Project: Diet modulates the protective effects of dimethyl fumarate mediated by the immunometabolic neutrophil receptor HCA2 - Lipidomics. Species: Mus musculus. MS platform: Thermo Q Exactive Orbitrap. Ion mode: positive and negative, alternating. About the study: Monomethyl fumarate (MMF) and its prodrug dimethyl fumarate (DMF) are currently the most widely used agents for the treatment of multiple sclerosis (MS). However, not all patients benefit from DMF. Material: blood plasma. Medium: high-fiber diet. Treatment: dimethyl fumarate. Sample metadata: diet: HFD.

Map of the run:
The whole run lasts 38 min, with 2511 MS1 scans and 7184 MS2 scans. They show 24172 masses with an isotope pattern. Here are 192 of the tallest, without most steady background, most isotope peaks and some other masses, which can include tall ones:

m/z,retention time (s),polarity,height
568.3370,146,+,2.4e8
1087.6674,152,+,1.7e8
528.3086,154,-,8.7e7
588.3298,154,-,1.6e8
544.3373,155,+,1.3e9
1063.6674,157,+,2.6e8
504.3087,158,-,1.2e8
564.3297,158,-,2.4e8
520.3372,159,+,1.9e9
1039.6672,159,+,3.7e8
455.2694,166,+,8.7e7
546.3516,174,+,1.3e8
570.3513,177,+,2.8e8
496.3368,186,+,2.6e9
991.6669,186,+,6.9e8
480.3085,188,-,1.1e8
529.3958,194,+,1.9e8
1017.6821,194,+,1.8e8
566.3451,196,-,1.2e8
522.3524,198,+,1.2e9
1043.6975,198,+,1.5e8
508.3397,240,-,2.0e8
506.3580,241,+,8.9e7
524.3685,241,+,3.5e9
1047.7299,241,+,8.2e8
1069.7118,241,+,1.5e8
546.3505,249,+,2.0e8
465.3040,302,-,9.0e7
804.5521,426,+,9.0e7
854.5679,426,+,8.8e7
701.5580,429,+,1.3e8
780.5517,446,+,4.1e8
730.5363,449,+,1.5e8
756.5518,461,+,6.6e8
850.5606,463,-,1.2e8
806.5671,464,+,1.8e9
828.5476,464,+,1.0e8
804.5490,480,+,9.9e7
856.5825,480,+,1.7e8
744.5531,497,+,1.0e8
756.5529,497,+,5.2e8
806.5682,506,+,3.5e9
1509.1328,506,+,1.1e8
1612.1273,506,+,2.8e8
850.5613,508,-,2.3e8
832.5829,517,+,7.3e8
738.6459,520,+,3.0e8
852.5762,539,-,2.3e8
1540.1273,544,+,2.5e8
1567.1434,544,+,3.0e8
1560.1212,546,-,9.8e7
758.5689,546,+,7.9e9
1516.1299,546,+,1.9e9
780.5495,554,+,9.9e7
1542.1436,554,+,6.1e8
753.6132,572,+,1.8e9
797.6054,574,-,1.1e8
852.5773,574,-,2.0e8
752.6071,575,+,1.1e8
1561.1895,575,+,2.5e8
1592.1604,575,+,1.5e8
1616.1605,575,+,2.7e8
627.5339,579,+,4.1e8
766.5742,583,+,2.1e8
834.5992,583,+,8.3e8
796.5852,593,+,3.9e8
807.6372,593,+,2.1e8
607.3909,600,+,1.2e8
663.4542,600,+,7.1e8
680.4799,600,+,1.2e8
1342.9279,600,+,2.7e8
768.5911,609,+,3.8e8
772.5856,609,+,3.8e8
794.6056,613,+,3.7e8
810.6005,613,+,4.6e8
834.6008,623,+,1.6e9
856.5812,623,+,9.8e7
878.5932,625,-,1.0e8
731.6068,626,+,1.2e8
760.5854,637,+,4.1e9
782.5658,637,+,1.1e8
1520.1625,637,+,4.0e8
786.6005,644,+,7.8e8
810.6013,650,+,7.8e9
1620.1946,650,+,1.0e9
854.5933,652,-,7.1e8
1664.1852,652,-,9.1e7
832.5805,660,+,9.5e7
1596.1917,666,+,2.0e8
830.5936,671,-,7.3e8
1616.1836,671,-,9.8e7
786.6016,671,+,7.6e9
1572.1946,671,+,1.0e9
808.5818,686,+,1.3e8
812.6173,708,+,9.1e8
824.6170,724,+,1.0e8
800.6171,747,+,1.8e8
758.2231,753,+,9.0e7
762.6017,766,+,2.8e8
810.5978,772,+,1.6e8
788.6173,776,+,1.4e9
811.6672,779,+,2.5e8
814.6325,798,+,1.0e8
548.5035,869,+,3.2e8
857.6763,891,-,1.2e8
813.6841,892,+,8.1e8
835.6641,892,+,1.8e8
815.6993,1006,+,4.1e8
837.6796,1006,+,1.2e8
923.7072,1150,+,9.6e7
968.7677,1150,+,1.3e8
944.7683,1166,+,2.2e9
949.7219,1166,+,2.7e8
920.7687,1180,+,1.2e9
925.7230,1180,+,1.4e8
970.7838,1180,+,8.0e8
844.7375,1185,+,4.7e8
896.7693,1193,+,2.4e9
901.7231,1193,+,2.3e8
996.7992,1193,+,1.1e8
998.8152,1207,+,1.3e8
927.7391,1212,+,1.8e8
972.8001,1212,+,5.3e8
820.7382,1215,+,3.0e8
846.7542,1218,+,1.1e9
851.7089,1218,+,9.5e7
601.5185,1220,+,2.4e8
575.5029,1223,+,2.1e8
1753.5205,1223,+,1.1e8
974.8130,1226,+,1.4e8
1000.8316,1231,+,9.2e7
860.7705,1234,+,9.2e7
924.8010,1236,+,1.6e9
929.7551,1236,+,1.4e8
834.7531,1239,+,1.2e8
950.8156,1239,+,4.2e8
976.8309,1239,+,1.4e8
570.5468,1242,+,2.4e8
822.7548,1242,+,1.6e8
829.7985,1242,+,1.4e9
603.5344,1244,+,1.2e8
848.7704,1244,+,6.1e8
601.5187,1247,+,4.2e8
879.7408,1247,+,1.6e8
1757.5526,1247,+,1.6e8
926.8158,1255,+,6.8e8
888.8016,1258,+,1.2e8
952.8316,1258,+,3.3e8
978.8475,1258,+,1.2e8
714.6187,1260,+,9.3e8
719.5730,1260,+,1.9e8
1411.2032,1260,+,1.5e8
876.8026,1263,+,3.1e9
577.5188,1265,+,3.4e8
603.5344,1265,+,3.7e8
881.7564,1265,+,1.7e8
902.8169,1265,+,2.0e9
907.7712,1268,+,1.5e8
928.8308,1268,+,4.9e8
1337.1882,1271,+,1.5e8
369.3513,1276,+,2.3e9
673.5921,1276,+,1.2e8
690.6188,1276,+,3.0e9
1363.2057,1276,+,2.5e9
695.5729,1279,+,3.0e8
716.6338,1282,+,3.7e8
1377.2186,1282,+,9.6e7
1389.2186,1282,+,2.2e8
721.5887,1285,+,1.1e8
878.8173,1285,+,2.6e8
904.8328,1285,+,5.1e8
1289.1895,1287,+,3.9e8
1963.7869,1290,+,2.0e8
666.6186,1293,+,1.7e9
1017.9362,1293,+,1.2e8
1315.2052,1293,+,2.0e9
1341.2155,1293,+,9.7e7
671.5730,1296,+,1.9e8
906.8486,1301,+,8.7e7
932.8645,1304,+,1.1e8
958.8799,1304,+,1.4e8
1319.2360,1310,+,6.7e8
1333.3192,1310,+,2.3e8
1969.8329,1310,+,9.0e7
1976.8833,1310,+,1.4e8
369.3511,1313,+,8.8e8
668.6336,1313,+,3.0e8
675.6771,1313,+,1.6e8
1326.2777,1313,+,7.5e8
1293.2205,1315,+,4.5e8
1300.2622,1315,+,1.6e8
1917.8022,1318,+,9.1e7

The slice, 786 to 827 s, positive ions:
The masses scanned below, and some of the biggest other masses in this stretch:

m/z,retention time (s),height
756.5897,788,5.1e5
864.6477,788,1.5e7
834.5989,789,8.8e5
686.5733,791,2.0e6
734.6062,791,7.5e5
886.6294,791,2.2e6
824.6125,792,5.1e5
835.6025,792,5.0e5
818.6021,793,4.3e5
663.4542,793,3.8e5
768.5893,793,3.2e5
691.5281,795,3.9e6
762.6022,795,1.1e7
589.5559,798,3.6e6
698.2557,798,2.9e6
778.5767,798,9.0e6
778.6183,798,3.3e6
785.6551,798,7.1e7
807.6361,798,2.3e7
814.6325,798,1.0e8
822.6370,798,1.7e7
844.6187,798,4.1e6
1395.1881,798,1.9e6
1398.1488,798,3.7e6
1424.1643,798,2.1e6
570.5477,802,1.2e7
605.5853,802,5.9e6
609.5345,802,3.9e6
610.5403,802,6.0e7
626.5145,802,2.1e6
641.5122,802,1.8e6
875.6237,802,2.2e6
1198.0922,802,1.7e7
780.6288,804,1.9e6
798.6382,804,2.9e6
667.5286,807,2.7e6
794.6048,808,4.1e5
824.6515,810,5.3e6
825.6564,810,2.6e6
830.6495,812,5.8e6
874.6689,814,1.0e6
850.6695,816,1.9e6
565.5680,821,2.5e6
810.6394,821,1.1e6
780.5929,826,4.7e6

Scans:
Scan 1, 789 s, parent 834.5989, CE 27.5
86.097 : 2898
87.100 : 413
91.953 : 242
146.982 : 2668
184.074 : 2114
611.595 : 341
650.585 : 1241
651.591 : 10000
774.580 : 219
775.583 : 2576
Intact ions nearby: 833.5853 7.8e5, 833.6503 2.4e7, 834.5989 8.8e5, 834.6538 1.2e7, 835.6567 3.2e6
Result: A weak lead: PC 38:3, C46H86NO8P, [M+Na]+. Another ion of the same compound would help confirm this. The spectrum may be mixed.
Peaks: 86.097 C5H12N+ | 146.982 C2H5NaO4P+ | 775.583 C44H83NNaO6P+•

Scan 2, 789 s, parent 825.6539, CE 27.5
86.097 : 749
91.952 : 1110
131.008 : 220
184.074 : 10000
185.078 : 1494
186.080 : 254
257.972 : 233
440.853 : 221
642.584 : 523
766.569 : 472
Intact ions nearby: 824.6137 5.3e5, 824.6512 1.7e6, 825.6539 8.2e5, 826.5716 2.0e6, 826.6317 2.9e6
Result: Probably PC O-40:4, C48H90NO7P, as [M+H]+. The selected precursor is its M+1 isotope peak.

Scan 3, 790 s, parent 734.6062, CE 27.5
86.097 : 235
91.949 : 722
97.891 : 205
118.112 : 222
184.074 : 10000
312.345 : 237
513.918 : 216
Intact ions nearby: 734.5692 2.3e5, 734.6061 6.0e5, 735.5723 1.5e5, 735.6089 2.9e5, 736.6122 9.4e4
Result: [M+H]+ of PC O-33:0, C41H84NO7P (rule-based lipid annotation).
Peaks: 184.074 C5H15NO4P+

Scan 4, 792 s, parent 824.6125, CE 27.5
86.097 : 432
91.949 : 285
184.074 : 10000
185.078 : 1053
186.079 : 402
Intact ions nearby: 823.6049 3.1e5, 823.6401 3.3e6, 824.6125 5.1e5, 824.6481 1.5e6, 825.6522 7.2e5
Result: Composition C45H88NNaO8P+; not identified further. Another ion of the same compound would help confirm this.
Peaks: 86.097 C5H12N+

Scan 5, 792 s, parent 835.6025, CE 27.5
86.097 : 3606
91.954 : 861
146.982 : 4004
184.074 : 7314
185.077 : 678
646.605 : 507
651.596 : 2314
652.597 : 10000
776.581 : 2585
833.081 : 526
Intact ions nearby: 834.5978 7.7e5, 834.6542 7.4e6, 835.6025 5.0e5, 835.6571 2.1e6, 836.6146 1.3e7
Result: A weak lead: PC 40:6, C48H84NO8P, [M+H]+. The selected precursor is its M+1 isotope peak. The spectrum may be mixed.

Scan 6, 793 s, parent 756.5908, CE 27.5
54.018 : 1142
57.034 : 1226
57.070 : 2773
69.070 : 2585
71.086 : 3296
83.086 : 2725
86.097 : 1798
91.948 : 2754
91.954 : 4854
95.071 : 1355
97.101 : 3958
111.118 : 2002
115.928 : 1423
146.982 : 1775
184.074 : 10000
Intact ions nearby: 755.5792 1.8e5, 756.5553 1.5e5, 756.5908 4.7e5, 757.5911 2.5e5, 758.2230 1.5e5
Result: Comes out with scan 3, and the two masses fit one molecule, C41H84NO7P, as [M+H]+ there and [M+Na]+ here. Without that clue: A weak lead: PE 38:1, C43H84NO8P, [M+H-H2O]+. This scan alone may not settle the call.
Peaks: 57.034 C3H5O+ | 57.070 C4H9+ | 69.070 C5H9+ | 71.086 C5H11+ | 83.086 C6H11+ | 86.097 C5H12N+ | 97.101 C7H13+ | 111.118 C8H15+ | 184.074 C5H15NO4P+

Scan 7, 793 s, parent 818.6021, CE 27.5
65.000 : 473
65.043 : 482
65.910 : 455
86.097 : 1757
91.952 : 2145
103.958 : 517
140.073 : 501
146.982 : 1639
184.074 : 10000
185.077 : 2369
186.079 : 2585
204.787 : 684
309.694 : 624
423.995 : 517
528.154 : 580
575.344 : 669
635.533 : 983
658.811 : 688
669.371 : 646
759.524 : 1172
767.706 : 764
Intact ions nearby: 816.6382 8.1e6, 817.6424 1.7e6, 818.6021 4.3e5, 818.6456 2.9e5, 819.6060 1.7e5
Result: [M+H]+ of PC O-40:7, C48H84NO7P.
Peaks: 86.097 C5H12N+ | 184.074 C5H15NO4P+

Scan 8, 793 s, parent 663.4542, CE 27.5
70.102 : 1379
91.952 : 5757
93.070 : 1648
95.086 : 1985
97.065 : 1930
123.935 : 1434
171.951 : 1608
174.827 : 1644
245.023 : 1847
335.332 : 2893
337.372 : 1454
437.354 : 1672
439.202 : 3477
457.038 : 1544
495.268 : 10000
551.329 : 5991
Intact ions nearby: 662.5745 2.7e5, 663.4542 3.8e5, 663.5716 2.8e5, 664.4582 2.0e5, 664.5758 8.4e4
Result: [M+H]+ of C42H63O4P, probably Tris(2,4-di-tert-butylphenyl)phosphate, CC(C)(C)c1ccc(OP(=O)(Oc2ccc(C(C)(C)C)cc2C(C)(C)C)Oc2ccc(C(C)(C)C)cc2C(C)(C)C)c(C(C)(C)C)c1.
Possible structures for C42H63O4P [M+H]+ (probability): 0.71 Tris(2,4-di-tert-butylphenyl)phosphate, CC(C)(C)c1ccc(OP(=O)(Oc2ccc(C(C)(C)C)cc2C(C)(C)C)Oc2ccc(C(C)(C)C)cc2C(C)(C)C)c(C(C)(C)C)c1 | 0.04 tris(3,5-ditert-butylphenyl) phosphate, CC(C)(C)c1cc(OP(=O)(Oc2cc(C(C)(C)C)cc(C(C)(C)C)c2)Oc2cc(C(C)(C)C)cc(C(C)(C)C)c2)cc(C(C)(C)C)c1 | 0.25 something else
Peaks: 93.070 C7H9+ | 95.086 C7H11+ | 97.065 C6H9O+ | 335.332 C23H43O+ | 439.202 C26H32O4P+ | 495.268 C30H40O4P+ | 551.329 C34H48O4P+

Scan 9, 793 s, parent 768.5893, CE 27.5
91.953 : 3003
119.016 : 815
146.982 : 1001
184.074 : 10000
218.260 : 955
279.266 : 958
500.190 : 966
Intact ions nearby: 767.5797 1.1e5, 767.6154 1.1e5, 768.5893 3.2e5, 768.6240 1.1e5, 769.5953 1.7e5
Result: Ion formula probably C44H83NO7P+.
Peaks: 184.074 C5H15NO4P+

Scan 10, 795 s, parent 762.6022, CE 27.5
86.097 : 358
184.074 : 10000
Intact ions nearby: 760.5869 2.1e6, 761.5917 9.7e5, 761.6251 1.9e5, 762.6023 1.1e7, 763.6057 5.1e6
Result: [M+H]+ of PC 34:0, C42H84NO8P.
Peaks: 184.074 C5H15NO4P+

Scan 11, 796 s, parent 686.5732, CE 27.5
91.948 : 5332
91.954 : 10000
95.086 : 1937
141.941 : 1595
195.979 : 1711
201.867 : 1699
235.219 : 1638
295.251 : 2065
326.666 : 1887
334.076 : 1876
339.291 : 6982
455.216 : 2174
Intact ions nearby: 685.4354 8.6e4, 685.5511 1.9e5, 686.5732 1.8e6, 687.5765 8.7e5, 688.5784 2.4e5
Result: Ion formula probably C43H76NO5+. Some main peaks are unassigned, so the spectrum may be mixed.

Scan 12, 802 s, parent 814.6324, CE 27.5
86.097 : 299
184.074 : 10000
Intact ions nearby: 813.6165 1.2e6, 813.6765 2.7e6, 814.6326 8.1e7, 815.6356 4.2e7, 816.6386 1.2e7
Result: [M+H]+ of PC 38:2, C46H88NO8P.
Peaks: 184.074 C5H15NO4P+

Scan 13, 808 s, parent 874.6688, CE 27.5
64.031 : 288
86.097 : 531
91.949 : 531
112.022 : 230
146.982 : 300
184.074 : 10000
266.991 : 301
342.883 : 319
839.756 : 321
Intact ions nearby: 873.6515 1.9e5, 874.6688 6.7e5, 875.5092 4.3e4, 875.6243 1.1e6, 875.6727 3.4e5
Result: Likely formula C52H92NO7P ([M+H]+, ion C52H93NO7P+).
Peaks: 86.097 C5H12N+ | 184.074 C5H15NO4P+

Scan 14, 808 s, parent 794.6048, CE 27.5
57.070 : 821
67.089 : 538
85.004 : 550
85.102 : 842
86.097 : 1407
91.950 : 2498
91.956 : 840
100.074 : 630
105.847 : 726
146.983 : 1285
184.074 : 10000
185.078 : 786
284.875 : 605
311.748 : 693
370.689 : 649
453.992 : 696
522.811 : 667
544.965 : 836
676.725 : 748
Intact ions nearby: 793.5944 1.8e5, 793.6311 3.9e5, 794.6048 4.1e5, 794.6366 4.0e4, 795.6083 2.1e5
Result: [M+H]+ of PC O-38:5, C46H84NO7P.
Peaks: 57.070 C4H9+ | 85.004 H6O3P+ | 85.102 C6H13+ | 86.097 C5H12N+ | 184.074 C5H15NO4P+

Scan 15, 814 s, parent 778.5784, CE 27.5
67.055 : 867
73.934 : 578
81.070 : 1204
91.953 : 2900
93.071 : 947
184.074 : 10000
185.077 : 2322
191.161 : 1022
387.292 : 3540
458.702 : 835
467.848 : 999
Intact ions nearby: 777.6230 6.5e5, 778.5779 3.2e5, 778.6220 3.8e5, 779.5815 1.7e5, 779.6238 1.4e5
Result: Low-mass fragments fit 93.071 C7H9+, 81.070 C6H9+, 67.055 C5H7+. The spectrum may be mixed.

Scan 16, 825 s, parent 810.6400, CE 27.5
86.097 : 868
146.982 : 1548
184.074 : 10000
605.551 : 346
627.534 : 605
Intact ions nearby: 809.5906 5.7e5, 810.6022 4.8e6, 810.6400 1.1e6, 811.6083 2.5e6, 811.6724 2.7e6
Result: Composition C47H89NO7P+; not identified further.
Peaks: 86.097 C5H12N+ | 184.074 C5H15NO4P+ | 627.534 C41H71O4+

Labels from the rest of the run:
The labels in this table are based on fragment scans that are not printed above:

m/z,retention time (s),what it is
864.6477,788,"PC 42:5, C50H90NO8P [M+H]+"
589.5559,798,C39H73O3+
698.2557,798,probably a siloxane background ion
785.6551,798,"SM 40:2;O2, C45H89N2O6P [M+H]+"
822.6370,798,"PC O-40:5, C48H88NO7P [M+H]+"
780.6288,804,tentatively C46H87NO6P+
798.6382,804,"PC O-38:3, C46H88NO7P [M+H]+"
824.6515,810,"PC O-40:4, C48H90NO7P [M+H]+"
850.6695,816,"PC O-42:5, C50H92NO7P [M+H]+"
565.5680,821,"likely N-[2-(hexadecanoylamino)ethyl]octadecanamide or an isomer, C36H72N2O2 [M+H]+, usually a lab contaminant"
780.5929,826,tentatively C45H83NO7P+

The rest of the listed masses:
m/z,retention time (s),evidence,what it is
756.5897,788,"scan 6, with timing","tentatively PE 38:1, C43H84NO8P [M+H-H2O]+, though it may just be [M+Na]+ of the molecule that gives 734.6062 (PC O-33:0)"
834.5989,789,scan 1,"tentatively PC 38:3, C46H86NO8P [M+Na]+ (the spectrum may be mixed)"
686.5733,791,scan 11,tentatively C43H76NO5+ (the spectrum may be mixed)
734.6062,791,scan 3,"PC O-33:0, C41H84NO7P [M+H]+"
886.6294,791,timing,probably [M+Na]+ of the molecule that gives 864.6477 (PC 42:5)
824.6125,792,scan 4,probably C45H88NNaO8P+
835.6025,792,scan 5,perhaps an isotope peak of C48H85NO8P+
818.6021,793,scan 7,"PC O-40:7, C48H84NO7P [M+H]+"
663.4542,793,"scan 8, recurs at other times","likely Tris(2,4-di-tert-butylphenyl)phosphate, C42H63O4P [M+H]+, usually a lab contaminant (perhaps background, or a peak's tail)"
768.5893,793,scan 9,tentatively C44H83NO7P+
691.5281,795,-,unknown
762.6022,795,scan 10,"PC 34:0, C42H84NO8P [M+H]+"
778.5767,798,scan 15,unknown
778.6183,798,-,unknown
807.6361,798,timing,probably [M+Na]+ of the molecule that gives 785.6551 (SM 40:2;O2)
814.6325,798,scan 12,"PC 38:2, C46H88NO8P [M+H]+"
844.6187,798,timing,probably [M+Na]+ of the molecule that gives 822.6370 (PC O-40:5)
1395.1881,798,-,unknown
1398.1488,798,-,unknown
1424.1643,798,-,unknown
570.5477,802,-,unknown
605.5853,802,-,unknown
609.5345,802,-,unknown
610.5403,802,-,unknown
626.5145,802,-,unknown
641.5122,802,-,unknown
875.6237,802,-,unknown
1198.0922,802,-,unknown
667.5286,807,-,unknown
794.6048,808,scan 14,"PC O-38:5, C46H84NO7P [M+H]+"
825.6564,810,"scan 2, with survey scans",probably an isotope peak of 824.6515
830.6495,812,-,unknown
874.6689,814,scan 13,probably C52H92NO7P [M+H]+
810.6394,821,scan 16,C47H89NO7P+

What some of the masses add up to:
- At 788 s, 2 masses probably come from one molecule, PC 42:5 (C50H90NO8P): 864.6477 [M+H]+ and 886.6294 [M+Na]+.
- At 798 s, 2 masses probably come from one molecule, SM 40:2;O2 (C45H89N2O6P): 785.6551 [M+H]+ and 807.6361 [M+Na]+.
- At 798 s, 2 masses probably come from one molecule, PC O-40:5 (C48H88NO7P): 822.6370 [M+H]+ and 844.6187 [M+Na]+.